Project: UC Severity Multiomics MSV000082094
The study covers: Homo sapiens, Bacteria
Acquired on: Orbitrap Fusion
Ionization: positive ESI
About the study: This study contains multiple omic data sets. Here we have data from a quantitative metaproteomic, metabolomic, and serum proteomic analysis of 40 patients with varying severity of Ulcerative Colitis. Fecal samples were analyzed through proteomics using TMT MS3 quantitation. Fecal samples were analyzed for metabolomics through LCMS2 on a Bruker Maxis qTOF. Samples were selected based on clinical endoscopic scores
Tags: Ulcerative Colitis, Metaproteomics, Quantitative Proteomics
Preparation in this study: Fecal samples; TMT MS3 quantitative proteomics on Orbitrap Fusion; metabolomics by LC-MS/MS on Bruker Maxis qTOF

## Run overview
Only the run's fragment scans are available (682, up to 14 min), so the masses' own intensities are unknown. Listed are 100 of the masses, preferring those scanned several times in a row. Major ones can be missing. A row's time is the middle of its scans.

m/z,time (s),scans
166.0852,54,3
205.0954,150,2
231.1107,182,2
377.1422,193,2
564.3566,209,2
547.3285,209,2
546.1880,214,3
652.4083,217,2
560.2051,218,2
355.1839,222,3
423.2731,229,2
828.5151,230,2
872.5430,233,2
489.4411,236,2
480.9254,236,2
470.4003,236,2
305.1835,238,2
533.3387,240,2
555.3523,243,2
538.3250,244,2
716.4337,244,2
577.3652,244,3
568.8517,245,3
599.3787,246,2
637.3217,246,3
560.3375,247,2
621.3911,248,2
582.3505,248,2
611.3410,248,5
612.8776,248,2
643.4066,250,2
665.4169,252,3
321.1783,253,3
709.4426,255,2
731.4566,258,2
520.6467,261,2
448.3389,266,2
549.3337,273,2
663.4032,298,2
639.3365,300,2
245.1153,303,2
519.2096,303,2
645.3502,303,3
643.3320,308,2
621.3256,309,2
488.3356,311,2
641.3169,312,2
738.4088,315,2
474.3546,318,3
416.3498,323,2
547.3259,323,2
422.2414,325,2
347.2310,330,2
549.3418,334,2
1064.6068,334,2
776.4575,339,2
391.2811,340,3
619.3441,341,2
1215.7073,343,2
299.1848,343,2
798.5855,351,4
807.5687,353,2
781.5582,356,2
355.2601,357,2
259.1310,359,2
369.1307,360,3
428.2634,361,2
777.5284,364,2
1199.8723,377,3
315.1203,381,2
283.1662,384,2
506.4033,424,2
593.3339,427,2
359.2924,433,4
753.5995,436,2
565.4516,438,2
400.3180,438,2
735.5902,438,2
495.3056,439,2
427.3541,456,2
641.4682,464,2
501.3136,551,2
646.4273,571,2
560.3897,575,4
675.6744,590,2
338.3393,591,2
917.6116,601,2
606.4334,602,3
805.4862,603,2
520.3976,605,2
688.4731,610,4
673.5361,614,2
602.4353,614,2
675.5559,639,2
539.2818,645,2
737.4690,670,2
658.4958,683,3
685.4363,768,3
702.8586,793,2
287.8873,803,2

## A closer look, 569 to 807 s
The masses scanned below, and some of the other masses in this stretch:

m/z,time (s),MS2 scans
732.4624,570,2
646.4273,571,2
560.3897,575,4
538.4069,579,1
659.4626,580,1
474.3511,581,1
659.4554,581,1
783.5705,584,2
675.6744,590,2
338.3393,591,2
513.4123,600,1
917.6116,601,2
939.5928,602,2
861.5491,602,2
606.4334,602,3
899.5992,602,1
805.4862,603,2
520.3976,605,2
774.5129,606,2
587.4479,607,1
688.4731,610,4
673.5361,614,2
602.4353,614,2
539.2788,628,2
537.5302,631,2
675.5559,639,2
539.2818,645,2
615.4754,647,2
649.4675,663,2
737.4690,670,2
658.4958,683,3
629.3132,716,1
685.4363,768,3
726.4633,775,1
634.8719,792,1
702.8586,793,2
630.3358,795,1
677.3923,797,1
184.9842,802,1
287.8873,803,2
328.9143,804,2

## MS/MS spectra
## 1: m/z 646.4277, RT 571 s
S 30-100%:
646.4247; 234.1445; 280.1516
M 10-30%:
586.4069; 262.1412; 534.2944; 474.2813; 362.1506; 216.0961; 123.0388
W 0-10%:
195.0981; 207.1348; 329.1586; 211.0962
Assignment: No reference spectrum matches. No confident formula. Mass differences fit C2H4O2 to 586.4069.

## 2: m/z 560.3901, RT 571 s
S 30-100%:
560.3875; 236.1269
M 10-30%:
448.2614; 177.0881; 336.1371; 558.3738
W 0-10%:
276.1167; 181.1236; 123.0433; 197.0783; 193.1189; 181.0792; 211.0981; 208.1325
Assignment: Ion C31H55NNaO6+, likely [M+Na]+ of C31H55NO6; structure open. This scan alone may not settle the call.

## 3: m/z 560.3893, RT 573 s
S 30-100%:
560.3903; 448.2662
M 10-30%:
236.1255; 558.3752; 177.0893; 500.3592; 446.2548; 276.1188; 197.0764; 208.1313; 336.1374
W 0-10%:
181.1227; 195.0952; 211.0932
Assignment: Ion C31H55NNaO6+, likely [M+Na]+ of C31H55NO6; structure open. This scan alone may not settle the call.

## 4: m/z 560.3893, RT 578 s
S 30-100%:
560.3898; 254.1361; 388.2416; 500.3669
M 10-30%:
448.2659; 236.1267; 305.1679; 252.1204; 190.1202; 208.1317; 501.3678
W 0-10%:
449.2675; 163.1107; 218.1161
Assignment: Ion C31H55NNaO6+, likely [M+Na]+ of C31H55NO6; structure open.

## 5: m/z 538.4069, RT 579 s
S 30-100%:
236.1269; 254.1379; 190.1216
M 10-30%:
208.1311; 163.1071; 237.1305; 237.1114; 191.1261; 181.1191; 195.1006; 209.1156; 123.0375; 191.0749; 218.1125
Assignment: Appears at about the same time as scan 2, and together they fit one molecule, C31H55NO6, as [M+Na]+ there and [M+H]+ here. The ion is then C31H56NO6+.
Structure candidates for C31H55NO6 [M+H]+, most likely first: Malyngamide E, CCCCCCCC(C)CC(CC=CCCC(=O)NC(COC)C(O)C1=CC(C)C(O)C(C)(C)C1=O)OC 0.20 | CCCCCCCC(C)CC(CC=CCCC(=O)NCC(O)(COC)C1=CC(C)C(O)C(C)(C)C1=O)OC 0.06 | something else 0.74

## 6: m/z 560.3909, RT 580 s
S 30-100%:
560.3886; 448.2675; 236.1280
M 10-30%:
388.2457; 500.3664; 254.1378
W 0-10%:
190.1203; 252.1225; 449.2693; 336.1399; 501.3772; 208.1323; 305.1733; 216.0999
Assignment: Ion C31H55NNaO6+, likely [M+Na]+ of C31H55NO6; structure open.

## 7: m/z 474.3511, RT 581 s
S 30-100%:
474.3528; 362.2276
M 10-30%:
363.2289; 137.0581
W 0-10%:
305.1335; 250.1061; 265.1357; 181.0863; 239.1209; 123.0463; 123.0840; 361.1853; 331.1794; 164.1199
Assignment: Ion formula probably C29H48NO4+. This scan alone may not settle the call.

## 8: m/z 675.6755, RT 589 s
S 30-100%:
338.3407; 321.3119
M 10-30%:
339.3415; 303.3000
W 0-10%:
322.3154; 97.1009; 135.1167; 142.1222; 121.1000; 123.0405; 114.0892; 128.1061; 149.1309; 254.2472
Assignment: A weak lead: FA 22:1 amide, C22H43NO, [2M+H]+. This ion alone may not settle the call.

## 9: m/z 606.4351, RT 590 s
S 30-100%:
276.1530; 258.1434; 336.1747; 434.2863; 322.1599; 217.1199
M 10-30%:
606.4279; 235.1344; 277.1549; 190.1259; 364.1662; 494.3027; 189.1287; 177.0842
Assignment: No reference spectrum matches. No confident formula.

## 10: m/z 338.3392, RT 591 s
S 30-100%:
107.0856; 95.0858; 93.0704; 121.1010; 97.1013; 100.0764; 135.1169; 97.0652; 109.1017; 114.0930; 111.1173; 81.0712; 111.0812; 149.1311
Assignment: Elutes with scan 8, and together they fit one molecule, C22H43NO, as [2M+H]+ there and [M+H]+ here. C22H43NO, [M+H]+: FA 22:1 amide or an isomer (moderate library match).

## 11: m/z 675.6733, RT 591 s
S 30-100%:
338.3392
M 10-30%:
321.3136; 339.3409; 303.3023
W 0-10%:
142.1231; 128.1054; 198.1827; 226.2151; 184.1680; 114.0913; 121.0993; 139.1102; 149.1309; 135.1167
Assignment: The ion is C44H87N2O2+. Likely class: Fatty Acyls.

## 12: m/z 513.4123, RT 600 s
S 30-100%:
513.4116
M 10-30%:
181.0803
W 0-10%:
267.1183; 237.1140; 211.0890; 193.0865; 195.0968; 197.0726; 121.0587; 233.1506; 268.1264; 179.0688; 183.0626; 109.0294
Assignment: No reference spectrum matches. No confident formula.

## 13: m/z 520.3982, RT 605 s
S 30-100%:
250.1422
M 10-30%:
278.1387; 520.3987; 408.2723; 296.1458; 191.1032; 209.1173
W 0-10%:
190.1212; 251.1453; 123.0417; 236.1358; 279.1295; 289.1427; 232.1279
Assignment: Ion formula probably C31H54NO5+. This scan alone may not settle the call.

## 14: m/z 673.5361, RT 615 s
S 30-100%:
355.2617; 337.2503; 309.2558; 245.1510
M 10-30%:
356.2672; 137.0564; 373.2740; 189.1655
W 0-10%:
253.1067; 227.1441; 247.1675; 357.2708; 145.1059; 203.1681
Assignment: [M+H]+ of C42H72O6; probably CCCCCCCCC=CCCCCCCCC(=O)OC1CCC2(C)C(C1)CC(O)C1C2CC(O)C2(C)C(C(C)CCC(=O)O)CCC12 or a near isomer. Likely class: Steroids and steroid derivatives.
Structure candidates for C42H72O6 [M+H]+, most likely first: CCCCCCCCC=CCCCCCCCC(=O)OC1CCC2(C)C(C1)CC(O)C1C2CC(O)C2(C)C(C(C)CCC(=O)O)CCC12 0.21 | something else 0.79

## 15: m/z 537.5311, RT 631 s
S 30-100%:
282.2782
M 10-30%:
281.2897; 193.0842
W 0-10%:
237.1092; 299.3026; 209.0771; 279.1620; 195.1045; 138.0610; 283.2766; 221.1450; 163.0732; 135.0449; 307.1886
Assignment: Ion formula probably C34H69N2O2+. This scan alone may not settle the call.
Structure candidates for C34H68N2O2 [M+H]+, most likely first: N-[2-(hexadecanoylamino)ethyl]hexadecanamide, CCCCCCCCCCCCCCCC(=O)NCCNC(=O)CCCCCCCCCCCCCCC 0.23 | 2-hexyl-N-[2-(2-hexyldecanoylamino)ethyl]decanamide, CCCCCCCCC(CCCCCC)C(=O)NCCNC(=O)C(CCCCCC)CCCCCCCC 0.03 | something else 0.74

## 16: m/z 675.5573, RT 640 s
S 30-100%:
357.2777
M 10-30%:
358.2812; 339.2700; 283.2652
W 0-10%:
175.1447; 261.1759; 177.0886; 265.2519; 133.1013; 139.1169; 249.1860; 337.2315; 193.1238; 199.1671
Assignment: Ion C42H75O6+, likely [M+H]+ of C42H74O6; structure open. Likely class: Steroids and steroid derivatives.
Structure candidates for C42H74O6 [M+H]+, most likely first: CCCCCCC(O)CCCCCCCCCCC(=O)OC1CCC2(C)C(CCC3C2CC(O)C2(C)C(C(C)CCC(=O)O)CCC32)C1 (in silico) 0.08 | CCCCCCC(O)CCCCCCCCCCC(=O)OC1CCC2(C)C(C1)CC(O)C1C2CCC2(C)C(C(C)CCC(=O)O)CCC12 (in silico) 0.06 | something else 0.86

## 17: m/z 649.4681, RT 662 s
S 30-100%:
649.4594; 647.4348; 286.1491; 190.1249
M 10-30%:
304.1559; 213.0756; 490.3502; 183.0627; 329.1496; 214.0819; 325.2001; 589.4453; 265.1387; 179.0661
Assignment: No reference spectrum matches. No confident formula. Mass differences fit C2H4O2 to 589.4453.

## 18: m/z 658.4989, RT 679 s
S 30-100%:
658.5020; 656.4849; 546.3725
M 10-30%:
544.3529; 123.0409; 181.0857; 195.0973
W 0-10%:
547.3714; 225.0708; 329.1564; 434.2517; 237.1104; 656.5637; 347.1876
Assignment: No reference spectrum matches. No confident formula.

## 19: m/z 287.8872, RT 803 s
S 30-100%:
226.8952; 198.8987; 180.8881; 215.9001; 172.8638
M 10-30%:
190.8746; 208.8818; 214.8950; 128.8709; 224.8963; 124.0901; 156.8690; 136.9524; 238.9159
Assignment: Reads as inorganic or metal-containing ion. This scan alone may not settle the call.

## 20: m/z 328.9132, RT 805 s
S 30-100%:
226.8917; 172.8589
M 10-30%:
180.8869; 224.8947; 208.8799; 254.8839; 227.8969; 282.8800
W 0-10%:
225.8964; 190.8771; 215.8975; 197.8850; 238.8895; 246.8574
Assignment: Reads as inorganic or metal-containing ion. This scan alone may not settle the call.

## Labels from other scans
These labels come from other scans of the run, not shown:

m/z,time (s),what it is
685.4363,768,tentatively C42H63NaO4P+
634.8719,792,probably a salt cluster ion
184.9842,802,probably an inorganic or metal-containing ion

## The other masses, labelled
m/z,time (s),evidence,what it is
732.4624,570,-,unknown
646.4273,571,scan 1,unknown
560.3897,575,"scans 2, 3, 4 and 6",probably C31H55NO6 [M+Na]+
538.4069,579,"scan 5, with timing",probably [M+H]+ of the molecule that gives 560.3897 (C31H55NO6)
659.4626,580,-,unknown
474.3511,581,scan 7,tentatively C29H48NO4+
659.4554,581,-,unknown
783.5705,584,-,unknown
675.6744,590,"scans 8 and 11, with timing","probably [2M+H]+ of the molecule that gives 338.3393 (tentatively FA 22:1 amide or an isomer), usually a lab contaminant"
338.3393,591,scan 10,"tentatively FA 22:1 amide or an isomer, C22H43NO [M+H]+, usually a lab contaminant"
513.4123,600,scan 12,unknown
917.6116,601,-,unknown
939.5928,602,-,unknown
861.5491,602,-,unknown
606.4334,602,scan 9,unknown
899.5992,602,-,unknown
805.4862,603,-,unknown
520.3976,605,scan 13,tentatively C31H54NO5+
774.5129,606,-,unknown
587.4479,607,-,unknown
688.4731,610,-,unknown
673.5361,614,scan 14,"likely CCCCCCCCC=CCCCCCCCC(=O)OC1CCC2(C)C(C1)CC(O)C1C2CC(O)C2(C)C(C(C)CCC(=O)O)CCC12 or an isomer, C42H72O6 [M+H]+"
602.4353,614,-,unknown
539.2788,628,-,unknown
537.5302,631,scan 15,tentatively C34H69N2O2+
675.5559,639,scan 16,probably C42H74O6 [M+H]+
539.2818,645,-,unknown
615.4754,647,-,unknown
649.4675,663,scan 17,unknown
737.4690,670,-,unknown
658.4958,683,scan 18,unknown
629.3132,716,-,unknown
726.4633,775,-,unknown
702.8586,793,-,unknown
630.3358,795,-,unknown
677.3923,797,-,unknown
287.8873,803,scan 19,probably an inorganic or metal-containing ion
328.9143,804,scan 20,probably an inorganic or metal-containing ion

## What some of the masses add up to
- At 575 s, 2 masses probably come from one molecule, C31H55NO6: 560.3897 [M+Na]+ and 538.4069 [M+H]+.
- At 591 s, 2 masses probably come from one molecule, tentatively FA 22:1 amide or an isomer (C22H43NO), usually a lab contaminant: 338.3393 [M+H]+ and 675.6744 [2M+H]+.